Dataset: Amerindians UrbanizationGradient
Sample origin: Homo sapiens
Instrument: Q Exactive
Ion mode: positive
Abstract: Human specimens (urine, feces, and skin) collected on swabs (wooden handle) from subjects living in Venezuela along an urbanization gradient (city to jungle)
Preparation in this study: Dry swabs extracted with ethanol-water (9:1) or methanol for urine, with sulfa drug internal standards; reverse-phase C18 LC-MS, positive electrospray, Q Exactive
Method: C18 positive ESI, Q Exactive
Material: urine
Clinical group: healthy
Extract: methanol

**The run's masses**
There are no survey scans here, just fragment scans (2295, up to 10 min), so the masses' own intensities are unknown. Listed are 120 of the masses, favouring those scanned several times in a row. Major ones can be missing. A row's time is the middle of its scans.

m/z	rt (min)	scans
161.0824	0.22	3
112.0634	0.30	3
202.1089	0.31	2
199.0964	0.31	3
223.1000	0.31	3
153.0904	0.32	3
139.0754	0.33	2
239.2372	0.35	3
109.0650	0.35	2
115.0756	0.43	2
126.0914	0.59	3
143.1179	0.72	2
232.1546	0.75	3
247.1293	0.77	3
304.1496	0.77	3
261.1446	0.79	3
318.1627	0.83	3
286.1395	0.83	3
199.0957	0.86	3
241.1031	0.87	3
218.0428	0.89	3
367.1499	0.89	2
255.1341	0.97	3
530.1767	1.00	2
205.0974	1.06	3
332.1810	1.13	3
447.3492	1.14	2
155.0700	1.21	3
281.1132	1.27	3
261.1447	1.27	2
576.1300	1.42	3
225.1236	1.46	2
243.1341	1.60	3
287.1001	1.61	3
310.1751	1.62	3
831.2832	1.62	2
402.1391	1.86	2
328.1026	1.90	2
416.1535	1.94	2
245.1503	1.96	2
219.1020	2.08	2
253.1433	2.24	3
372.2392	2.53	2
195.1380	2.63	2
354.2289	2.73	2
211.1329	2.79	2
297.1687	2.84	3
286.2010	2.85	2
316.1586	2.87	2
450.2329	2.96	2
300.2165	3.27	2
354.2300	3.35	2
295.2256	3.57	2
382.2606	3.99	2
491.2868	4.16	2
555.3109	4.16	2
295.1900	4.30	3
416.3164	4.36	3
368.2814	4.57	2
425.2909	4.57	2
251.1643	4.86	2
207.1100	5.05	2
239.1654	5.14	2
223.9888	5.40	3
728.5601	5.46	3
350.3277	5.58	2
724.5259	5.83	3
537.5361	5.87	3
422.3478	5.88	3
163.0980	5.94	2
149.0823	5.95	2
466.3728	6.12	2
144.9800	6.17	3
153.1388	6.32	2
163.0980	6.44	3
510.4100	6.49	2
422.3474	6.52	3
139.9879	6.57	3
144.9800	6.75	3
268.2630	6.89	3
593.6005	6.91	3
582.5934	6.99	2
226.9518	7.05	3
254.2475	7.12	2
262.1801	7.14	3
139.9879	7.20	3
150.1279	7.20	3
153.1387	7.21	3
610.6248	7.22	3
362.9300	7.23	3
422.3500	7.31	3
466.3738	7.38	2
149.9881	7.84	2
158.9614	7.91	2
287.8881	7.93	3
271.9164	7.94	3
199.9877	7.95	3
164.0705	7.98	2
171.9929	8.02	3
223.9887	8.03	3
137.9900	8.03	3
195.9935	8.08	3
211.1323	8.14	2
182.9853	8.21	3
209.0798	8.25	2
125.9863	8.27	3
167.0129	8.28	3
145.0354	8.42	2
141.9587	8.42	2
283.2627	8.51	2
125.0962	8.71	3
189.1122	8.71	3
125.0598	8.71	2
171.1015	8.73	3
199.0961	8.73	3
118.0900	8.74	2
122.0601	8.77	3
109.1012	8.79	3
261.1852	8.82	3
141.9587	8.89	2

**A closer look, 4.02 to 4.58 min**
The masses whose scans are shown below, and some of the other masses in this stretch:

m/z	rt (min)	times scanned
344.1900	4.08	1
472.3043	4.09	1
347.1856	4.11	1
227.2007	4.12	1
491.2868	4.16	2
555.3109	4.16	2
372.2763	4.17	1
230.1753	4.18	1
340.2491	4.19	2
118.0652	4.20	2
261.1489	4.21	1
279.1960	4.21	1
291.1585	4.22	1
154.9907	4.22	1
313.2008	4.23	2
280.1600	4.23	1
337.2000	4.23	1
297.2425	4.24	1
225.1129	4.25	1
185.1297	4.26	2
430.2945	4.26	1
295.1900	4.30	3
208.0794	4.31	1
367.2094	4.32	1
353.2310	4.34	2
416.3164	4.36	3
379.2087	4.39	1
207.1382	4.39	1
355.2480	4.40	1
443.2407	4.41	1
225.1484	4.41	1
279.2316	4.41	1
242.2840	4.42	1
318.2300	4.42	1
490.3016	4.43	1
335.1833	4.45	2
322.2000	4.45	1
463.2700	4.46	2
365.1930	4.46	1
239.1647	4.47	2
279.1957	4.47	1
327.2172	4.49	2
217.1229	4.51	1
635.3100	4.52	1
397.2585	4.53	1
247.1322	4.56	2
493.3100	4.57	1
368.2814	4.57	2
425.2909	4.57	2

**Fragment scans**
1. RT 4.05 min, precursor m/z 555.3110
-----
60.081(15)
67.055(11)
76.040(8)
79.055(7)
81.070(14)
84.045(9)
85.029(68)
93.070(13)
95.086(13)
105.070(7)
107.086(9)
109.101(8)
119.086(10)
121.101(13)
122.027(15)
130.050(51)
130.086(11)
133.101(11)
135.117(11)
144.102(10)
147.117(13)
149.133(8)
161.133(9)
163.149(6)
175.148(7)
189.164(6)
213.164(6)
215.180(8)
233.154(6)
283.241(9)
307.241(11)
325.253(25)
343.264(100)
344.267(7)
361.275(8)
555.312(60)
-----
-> Best ion formula, uncertain: C28H47N2O7S+. Another ion of the same compound would help confirm this. Confidence 0.56.
Annotated peaks:
  555.312: C28H47N2O7S+ (precursor)
  361.275: C23H37O3+
  343.264: C23H35O2+
  325.253: C23H33O+
  283.241: C21H31+
  233.154: C15H21O2+
  215.180: C16H23+
  213.164: C16H21+
  189.164: C14H21+
  175.148: C13H19+
  163.149: C12H19+
  161.133: C12H17+
  149.133: C11H17+
  147.117: C11H15+
  144.102: C7H14NO2+
  135.117: C10H15+
  133.101: C10H13+
  130.086: C6H12NO2+
  130.050: C5H8NO3+
  122.027: C3H8NO2S+
  121.101: C9H13+
  119.086: C9H11+
  109.101: C8H13+
  107.086: C8H11+
  105.070: C8H9+
  95.086: C7H11+
  93.070: C7H9+
  85.029: C4H5O2+
  84.045: C4H6NO+
  81.070: C6H9+
  79.055: C6H7+
  76.040: C2H6NO2+
  67.055: C5H7+
  60.081: C3H10N+

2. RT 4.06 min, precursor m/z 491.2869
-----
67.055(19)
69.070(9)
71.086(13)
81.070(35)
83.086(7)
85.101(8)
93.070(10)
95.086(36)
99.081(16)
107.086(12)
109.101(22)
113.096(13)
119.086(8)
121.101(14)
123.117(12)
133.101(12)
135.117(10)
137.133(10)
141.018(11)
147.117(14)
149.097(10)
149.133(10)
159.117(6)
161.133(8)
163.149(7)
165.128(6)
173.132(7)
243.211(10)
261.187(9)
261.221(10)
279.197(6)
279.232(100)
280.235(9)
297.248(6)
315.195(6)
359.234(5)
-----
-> Likely formula C24H42O10 ([M+H]+, ion C24H43O10+). Confidence 0.89. Class: Fatty Acyls.
Chance of each structure for C24H42O10 [M+H]+:
  12-Hydroxy-13-O-glucuronoside-octadec-9Z-enoate, CCCCCC(O)C(CC=CCCCCCCCC(=O)O)OC1OC(C(=O)O)C(O)C(O)C1O (0.10)
  12-O-Glucuronoside-13-hydroxyoctadec-9Z-enoate, CCCCCC(OC1OC(C(=O)O)C(O)C(O)C1O)C(O)CC=CCCCCCCCC(=O)O (0.08)
  9-Hydroxy-10-O-glucuronoside-12Z-octadecenoate, CCCCCC=CCC(OC1OC(C(=O)O)C(O)C(O)C1O)C(O)CCCCCCCC(=O)O (0.07)
  10-Hydroxy-octadec-12Z-enoate-9-glucuronide, CCCCCC=CCC(O)C(CCCCCCCC(=O)O)OC1OC(C(=O)O)C(O)C(O)C1O (0.03)
  something else (0.72)
Annotated peaks:
  279.232: C18H31O2+
  279.197: C17H27O3+
  261.221: C18H29O+
  243.211: C18H27+
  173.132: C13H17+
  165.128: C11H17O+
  163.149: C12H19+
  161.133: C12H17+
  159.117: C12H15+
  149.133: C11H17+
  149.097: C10H13O+
  147.117: C11H15+
  141.018: C6H5O4+
  137.133: C10H17+
  135.117: C10H15+
  133.101: C10H13+
  123.117: C9H15+
  121.101: C9H13+
  119.086: C9H11+
  113.096: C7H13O+
  109.101: C8H13+
  107.086: C8H11+
  99.081: C6H11O+
  95.086: C7H11+
  93.070: C7H9+
  85.101: C6H13+
  83.086: C6H11+
  81.070: C6H9+
  71.086: C5H11+
  69.070: C5H9+
  67.055: C5H7+

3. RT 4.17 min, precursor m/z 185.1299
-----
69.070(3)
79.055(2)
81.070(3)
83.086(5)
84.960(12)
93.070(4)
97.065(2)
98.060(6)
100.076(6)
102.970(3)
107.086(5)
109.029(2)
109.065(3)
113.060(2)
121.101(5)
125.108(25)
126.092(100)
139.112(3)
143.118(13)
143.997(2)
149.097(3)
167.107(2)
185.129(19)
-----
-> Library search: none. Formula: undetermined. Low-mass fragments fit 143.118 C7H15N2O+, 126.092 C7H12NO+, 125.108 C7H13N2+, 121.101 C9H13+, 107.086 C8H11+, 100.076 C5H10NO+, 98.060 C5H8NO+, 83.086 C6H11+.

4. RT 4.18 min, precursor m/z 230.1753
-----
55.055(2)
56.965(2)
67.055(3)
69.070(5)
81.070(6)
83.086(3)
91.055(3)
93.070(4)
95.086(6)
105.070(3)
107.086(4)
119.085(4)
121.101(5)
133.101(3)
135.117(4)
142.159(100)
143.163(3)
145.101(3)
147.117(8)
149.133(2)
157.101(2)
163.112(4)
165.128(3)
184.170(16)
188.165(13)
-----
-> Likely 2-acetamidodecanoic acid, CCCCCCCCC(NC(C)=O)C(=O)O (C12H23NO3, [M+H]+). Confidence 0.71. Class: Carboxylic acids and derivatives.
Chance of each structure for C12H23NO3 [M+H]+:
  2-acetamidodecanoic acid, CCCCCCCCC(NC(C)=O)C(=O)O (0.71)
  something else (0.29)
Annotated peaks:
  188.165: C10H22NO2+
  184.170: C11H22NO+
  147.117: C11H15+
  142.159: C9H20N+
  121.101: C9H13+
  95.086: C7H11+
  81.070: C6H9+
  69.070: C5H9+

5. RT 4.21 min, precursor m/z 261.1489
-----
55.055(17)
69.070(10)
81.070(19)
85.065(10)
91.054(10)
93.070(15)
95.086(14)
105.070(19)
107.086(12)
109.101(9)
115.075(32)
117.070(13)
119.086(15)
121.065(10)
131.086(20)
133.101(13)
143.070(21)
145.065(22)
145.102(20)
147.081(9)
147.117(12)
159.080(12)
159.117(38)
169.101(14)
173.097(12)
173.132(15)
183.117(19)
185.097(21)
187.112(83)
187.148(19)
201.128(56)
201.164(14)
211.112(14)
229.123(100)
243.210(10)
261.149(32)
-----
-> The ion is C16H21O3+. Confidence 1.00.
Annotated peaks:
  261.149: C16H21O3+ (precursor)
  229.123: C15H17O2+
  211.112: C15H15O+
  201.128: C14H17O+
  187.148: C14H19+
  187.112: C13H15O+
  185.097: C13H13O+
  183.117: C14H15+
  173.132: C13H17+
  173.097: C12H13O+
  169.101: C13H13+
  159.117: C12H15+
  159.080: C11H11O+
  147.117: C11H15+
  147.081: C10H11O+
  145.102: C11H13+
  145.065: C10H9O+
  143.070: C7H11O3+
  133.101: C10H13+
  131.086: C10H11+
  121.065: C8H9O+
  119.086: C9H11+
  117.070: C9H9+
  115.075: C6H11O2+
  109.101: C8H13+
  107.086: C8H11+
  105.070: C8H9+
  95.086: C7H11+
  93.070: C7H9+
  91.054: C7H7+
  85.065: C5H9O+
  81.070: C6H9+
  69.070: C5H9+
  55.055: C4H7+

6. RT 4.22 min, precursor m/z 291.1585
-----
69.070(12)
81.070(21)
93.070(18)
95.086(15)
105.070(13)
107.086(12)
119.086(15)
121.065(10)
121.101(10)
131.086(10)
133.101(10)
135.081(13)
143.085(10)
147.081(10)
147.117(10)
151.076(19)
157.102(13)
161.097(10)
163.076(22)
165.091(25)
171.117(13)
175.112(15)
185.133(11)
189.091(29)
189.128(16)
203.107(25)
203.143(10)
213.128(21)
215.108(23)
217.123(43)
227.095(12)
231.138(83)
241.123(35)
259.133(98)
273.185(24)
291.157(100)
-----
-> Best ion formula, uncertain: C15H24NaO4+. Another ion of the same compound would help confirm this. Confidence 0.88.
Annotated peaks:
  291.157: C15H24NaO4+ (precursor)
  231.138: C15H19O2+
  217.123: C14H17O2+
  213.128: C15H17O+
  203.143: C14H19O+
  203.107: C13H15O2+
  189.128: C13H17O+
  189.091: C12H13O2+
  185.133: C14H17+
  175.112: C12H15O+
  171.117: C13H15+
  165.091: C10H13O2+
  163.076: C10H11O2+
  161.097: C11H13O+
  157.102: C12H13+
  151.076: C9H11O2+
  147.117: C11H15+
  147.081: C10H11O+
  143.085: C11H11+
  135.081: C9H11O+
  133.101: C10H13+
  131.086: C10H11+
  121.101: C9H13+
  121.065: C8H9O+
  119.086: C9H11+
  107.086: C8H11+
  105.070: C8H9+
  95.086: C7H11+
  93.070: C7H9+
  81.070: C6H9+
  69.070: C5H9+

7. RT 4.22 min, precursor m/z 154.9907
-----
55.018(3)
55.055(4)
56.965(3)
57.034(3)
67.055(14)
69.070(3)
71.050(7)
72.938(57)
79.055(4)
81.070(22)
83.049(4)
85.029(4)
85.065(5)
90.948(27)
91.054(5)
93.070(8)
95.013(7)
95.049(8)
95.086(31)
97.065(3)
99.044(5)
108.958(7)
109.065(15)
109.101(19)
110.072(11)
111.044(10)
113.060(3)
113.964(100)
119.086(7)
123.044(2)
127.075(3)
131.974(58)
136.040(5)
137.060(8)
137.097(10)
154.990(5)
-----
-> Probably not a sample metabolite as such: iron adduct ion, FeC4H7N2O+. Confidence 0.95.

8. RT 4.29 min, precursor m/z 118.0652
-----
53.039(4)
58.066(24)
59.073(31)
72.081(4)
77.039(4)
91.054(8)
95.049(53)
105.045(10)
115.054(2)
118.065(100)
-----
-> The ion is C8H8N+.

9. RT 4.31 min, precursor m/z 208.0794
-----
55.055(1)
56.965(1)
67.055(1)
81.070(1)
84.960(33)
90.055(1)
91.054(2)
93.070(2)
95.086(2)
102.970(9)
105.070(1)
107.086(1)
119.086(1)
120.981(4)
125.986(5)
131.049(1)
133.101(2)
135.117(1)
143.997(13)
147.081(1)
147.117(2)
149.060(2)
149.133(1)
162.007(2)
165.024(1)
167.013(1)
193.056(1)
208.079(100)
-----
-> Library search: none. Formula: undetermined. Low-mass fragments fit 133.101 C10H13+.

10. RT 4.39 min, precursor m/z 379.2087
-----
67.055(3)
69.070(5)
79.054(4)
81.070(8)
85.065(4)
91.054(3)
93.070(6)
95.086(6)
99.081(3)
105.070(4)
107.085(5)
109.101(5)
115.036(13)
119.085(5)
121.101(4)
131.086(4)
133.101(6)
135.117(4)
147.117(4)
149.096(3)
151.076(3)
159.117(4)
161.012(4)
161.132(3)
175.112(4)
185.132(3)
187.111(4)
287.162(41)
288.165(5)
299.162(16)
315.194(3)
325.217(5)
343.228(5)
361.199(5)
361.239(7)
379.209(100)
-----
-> Best ion formula, uncertain: C19H32NaO6+. Confidence 0.57.
Annotated peaks:
  379.209: C19H32NaO6+ (precursor)
  361.199: C19H30NaO5+
  315.194: C18H28NaO3+
  287.162: C16H24NaO3+
  185.132: C14H17+
  175.112: C12H15O+
  161.132: C12H17+
  159.117: C12H15+
  151.076: C9H11O2+
  149.096: C10H13O+
  147.117: C11H15+
  135.117: C10H15+
  133.101: C10H13+
  131.086: C10H11+
  121.101: C9H13+
  119.085: C9H11+
  115.036: C3H8NaO3+
  109.101: C8H13+
  107.085: C8H11+
  105.070: C8H9+
  99.081: C6H11O+
  95.086: C7H11+
  93.070: C7H9+
  91.054: C7H7+
  85.065: C5H9O+
  81.070: C6H9+
  79.054: C6H7+
  69.070: C5H9+
  67.055: C5H7+

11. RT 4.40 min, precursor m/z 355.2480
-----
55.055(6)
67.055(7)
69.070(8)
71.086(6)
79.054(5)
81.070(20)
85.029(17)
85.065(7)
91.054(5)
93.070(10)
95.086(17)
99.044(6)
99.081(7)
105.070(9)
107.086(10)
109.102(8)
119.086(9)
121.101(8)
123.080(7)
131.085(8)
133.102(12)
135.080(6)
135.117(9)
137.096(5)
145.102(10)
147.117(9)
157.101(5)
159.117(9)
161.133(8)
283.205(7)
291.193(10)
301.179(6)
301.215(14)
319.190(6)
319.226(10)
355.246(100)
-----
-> Level 3: C20H34O5 | [M+H]+ | CC1CCC2(CO)C(C(=O)O)=CCCC2C1(C)CCC(CO)CCO or isomer. Belongs to Lipids and lipid-like molecules > Prenol lipids.
Annotated peaks:
  355.246: C20H35O5+ (precursor)
  319.226: C20H31O3+
  283.205: C20H27O+
  161.133: C12H17+
  159.117: C12H15+
  157.101: C12H13+
  147.117: C11H15+
  145.102: C11H13+
  135.117: C10H15+
  133.102: C10H13+
  131.085: C10H11+
  121.101: C9H13+
  119.086: C9H11+
  109.102: C8H13+
  107.086: C8H11+
  105.070: C8H9+
  95.086: C7H11+
  93.070: C7H9+
  91.054: C7H7+
  85.065: C5H9O+
  81.070: C6H9+
  79.054: C6H7+
  69.070: C5H9+
  67.055: C5H7+

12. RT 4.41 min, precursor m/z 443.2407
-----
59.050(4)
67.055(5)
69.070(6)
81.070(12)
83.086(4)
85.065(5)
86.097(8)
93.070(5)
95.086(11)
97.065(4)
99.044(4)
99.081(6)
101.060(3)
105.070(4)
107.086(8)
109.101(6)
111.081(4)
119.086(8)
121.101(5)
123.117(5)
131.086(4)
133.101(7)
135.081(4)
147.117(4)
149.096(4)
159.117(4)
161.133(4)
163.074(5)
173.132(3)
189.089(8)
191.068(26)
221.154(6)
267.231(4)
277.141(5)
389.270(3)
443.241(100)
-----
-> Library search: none. Formula: undetermined. Low-mass fragments fit 173.132 C13H17+, 161.133 C12H17+, 159.117 C12H15+, 147.117 C11H15+, 133.101 C10H13+, 131.086 C10H11+, 123.117 C9H15+, 121.101 C9H13+, 119.086 C9H11+, 111.081 C7H11O+, 109.101 C8H13+, 107.086 C8H11+, 105.070 C8H9+, 101.060 C5H9O2+, 99.081 C6H11O+, 99.044 C5H7O2+, 97.065 C6H9O+, 95.086 C7H11+, 93.070 C7H9+, 86.097 C5H12N+, 85.065 C5H9O+, 83.086 C6H11+, 81.070 C6H9+, 69.070 C5H9+, 67.055 C5H7+, 59.050 C3H7O+.

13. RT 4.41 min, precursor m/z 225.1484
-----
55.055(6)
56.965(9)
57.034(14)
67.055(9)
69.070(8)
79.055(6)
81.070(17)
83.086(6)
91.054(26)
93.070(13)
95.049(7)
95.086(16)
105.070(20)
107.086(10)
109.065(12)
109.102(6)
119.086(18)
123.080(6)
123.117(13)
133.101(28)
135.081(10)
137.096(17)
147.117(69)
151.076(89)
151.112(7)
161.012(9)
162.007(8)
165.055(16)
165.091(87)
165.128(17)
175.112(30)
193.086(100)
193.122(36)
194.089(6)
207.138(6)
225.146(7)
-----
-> Likely formula C13H20O3 ([M+H]+, ion C13H21O3+). Confidence 0.77.
Chance of each structure for C13H20O3 [M+H]+:
  Methyl jasmonate, CCC=CCC1C(=O)CCC1CC(=O)OC (0.13)
  something else (0.87)
Annotated peaks:
  207.138: C13H19O2+
  193.122: C12H17O2+
  175.112: C12H15O+
  165.128: C11H17O+
  165.091: C10H13O2+
  151.112: C10H15O+
  151.076: C9H11O2+
  147.117: C11H15+
  137.096: C9H13O+
  135.081: C9H11O+
  133.101: C10H13+
  123.117: C9H15+
  123.080: C8H11O+
  119.086: C9H11+
  109.102: C8H13+
  109.065: C7H9O+
  107.086: C8H11+
  105.070: C8H9+
  95.086: C7H11+
  95.049: C6H7O+
  93.070: C7H9+
  91.054: C7H7+
  83.086: C6H11+
  81.070: C6H9+
  79.055: C6H7+
  69.070: C5H9+
  67.055: C5H7+
  57.034: C3H5O+
  55.055: C4H7+

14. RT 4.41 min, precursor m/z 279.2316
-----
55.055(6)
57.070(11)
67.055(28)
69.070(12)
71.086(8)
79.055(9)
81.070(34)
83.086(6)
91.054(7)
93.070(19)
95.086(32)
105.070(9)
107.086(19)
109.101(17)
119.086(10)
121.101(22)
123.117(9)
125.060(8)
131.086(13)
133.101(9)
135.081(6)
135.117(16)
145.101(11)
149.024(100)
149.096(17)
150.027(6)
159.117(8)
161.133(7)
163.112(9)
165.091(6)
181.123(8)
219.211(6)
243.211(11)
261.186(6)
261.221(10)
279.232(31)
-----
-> The ion is C18H31O2+. Confidence 1.00. Class: Fatty Acyls.
Annotated peaks:
  279.232: C18H31O2+ (precursor)
  261.221: C18H29O+
  243.211: C18H27+
  219.211: C16H27+
  181.123: C11H17O2+
  165.091: C10H13O2+
  163.112: C11H15O+
  161.133: C12H17+
  149.096: C10H13O+
  145.101: C11H13+
  135.117: C10H15+
  135.081: C9H11O+
  133.101: C10H13+
  131.086: C10H11+
  125.060: C7H9O2+
  123.117: C9H15+
  121.101: C9H13+
  119.086: C9H11+
  109.101: C8H13+
  107.086: C8H11+
  105.070: C8H9+
  95.086: C7H11+
  93.070: C7H9+
  91.054: C7H7+
  83.086: C6H11+
  81.070: C6H9+
  79.055: C6H7+
  71.086: C5H11+
  69.070: C5H9+
  67.055: C5H7+
  57.070: C4H9+
  55.055: C4H7+

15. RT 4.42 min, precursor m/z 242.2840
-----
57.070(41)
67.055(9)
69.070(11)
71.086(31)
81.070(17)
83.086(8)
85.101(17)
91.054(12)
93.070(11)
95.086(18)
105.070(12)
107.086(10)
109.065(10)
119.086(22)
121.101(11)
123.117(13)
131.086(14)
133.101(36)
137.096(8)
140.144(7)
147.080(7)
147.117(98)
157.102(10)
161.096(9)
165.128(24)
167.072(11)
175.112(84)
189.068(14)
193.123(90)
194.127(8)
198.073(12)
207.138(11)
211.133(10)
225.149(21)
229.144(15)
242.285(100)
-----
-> The ion is C16H36N+. Some main peaks are unassigned, so the spectrum may be mixed.

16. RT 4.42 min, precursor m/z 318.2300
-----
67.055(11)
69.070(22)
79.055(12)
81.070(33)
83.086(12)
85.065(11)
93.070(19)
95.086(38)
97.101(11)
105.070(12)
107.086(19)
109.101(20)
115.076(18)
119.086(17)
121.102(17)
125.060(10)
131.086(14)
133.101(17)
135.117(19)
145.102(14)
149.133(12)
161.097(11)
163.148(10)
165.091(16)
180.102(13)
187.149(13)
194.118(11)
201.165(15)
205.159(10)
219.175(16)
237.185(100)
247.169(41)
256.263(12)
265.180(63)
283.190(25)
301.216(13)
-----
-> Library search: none. Formula: undetermined. Low-mass fragments fit 115.076 C6H11O2+, 109.101 C8H13+, 107.086 C8H11+, 105.070 C8H9+, 97.101 C7H13+, 95.086 C7H11+, 93.070 C7H9+, 85.065 C5H9O+, 83.086 C6H11+, 81.070 C6H9+, 79.055 C6H7+, 69.070 C5H9+, 67.055 C5H7+.

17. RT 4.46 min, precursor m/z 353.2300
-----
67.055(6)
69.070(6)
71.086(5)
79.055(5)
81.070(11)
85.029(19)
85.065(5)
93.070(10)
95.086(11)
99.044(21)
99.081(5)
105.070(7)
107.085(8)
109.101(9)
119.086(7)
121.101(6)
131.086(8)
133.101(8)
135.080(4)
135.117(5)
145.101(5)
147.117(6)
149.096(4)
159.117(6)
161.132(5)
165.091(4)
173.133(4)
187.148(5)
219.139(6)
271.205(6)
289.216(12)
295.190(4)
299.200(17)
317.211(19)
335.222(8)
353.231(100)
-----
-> Best ion formula, uncertain: C20H33O5+. Confidence 0.89.
Annotated peaks:
  353.231: C20H33O5+ (precursor)
  335.222: C20H31O4+
  317.211: C20H29O3+
  299.200: C20H27O2+
  295.190: C17H27O4+
  289.216: C19H29O2+
  271.205: C19H27O+
  219.139: C14H19O2+
  187.148: C14H19+
  173.133: C13H17+
  165.091: C10H13O2+
  161.132: C12H17+
  159.117: C12H15+
  149.096: C10H13O+
  147.117: C11H15+
  145.101: C11H13+
  135.117: C10H15+
  135.080: C9H11O+
  133.101: C10H13+
  131.086: C10H11+
  121.101: C9H13+
  119.086: C9H11+
  109.101: C8H13+
  107.085: C8H11+
  105.070: C8H9+
  99.081: C6H11O+
  99.044: C5H7O2+
  95.086: C7H11+
  93.070: C7H9+
  85.065: C5H9O+
  85.029: C4H5O2+
  81.070: C6H9+
  79.055: C6H7+
  71.086: C5H11+
  69.070: C5H9+
  67.055: C5H7+

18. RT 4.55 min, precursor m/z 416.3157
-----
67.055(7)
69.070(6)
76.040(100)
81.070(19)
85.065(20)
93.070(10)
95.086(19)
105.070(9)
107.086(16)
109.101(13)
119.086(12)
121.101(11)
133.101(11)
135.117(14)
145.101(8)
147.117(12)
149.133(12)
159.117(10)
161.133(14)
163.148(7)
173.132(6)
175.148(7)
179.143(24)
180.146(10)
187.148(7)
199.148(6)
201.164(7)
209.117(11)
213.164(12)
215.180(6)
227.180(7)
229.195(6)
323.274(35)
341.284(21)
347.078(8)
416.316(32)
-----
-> The ion is C26H42NO3+. Confidence 1.00. Class: Steroids and steroid derivatives.
Annotated peaks:
  416.316: C26H42NO3+ (precursor)
  341.284: C24H37O+
  323.274: C24H35+
  229.195: C17H25+
  227.180: C17H23+
  215.180: C16H23+
  213.164: C16H21+
  209.117: C12H17O3+
  201.164: C15H21+
  199.148: C15H19+
  187.148: C14H19+
  179.143: C12H19O+
  175.148: C13H19+
  173.132: C13H17+
  163.148: C12H19+
  161.133: C12H17+
  159.117: C12H15+
  149.133: C11H17+
  147.117: C11H15+
  145.101: C11H13+
  135.117: C10H15+
  133.101: C10H13+
  121.101: C9H13+
  119.086: C9H11+
  109.101: C8H13+
  107.086: C8H11+
  105.070: C8H9+
  95.086: C7H11+
  93.070: C7H9+
  85.065: C5H9O+
  81.070: C6H9+
  76.040: C2H6NO2+
  69.070: C5H9+
  67.055: C5H7+

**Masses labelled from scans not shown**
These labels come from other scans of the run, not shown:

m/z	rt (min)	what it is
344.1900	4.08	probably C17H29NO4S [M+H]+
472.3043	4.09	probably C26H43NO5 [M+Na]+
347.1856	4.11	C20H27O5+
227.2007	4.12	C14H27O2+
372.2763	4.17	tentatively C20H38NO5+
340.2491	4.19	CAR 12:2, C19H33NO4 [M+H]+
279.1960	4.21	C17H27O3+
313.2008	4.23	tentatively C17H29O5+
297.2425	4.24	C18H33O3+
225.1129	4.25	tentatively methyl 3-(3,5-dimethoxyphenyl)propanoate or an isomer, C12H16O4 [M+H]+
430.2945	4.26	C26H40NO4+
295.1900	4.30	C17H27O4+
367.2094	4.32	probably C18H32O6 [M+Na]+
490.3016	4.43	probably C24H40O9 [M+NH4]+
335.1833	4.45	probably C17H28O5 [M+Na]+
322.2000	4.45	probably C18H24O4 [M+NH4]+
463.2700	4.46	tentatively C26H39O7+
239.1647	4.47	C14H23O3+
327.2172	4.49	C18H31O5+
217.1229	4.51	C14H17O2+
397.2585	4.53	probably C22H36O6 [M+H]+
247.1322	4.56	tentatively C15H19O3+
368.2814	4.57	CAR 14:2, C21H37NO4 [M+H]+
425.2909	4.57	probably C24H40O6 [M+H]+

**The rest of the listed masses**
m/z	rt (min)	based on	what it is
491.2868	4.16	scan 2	probably C24H42O10 [M+H]+
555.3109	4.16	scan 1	tentatively C28H47N2O7S+
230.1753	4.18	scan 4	likely 2-acetamidodecanoic acid, C12H23NO3 [M+H]+
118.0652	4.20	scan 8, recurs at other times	probably C8H8N+ (perhaps background, or a peak's tail)
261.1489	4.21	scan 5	C16H21O3+
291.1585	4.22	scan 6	tentatively C15H24NaO4+
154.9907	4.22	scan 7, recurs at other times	probably an iron adduct ion (perhaps background, or a peak's tail)
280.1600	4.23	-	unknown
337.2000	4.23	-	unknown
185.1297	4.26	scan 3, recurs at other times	unknown (perhaps background, or a peak's tail)
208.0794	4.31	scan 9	unknown
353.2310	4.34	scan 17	tentatively C20H33O5+
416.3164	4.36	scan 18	C26H42NO3+
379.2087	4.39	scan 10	tentatively C19H32NaO6+
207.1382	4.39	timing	probably [M+H-H2O]+ of the molecule that gives 225.1484 (C13H20O3)
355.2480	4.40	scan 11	tentatively CC1CCC2(CO)C(C(=O)O)=CCCC2C1(C)CCC(CO)CCO or an isomer, C20H34O5 [M+H]+
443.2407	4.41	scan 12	unknown
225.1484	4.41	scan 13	probably C13H20O3 [M+H]+
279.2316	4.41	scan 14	C18H31O2+
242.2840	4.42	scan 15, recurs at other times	probably C16H36N+ (the spectrum may be mixed) (perhaps background, or a peak's tail)
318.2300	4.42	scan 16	unknown
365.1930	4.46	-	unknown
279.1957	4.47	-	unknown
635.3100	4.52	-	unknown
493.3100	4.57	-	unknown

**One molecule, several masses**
- At 4.41 min, 2 masses probably come from one molecule, C13H20O3: 225.1484 [M+H]+ and 207.1382 [M+H-H2O]+.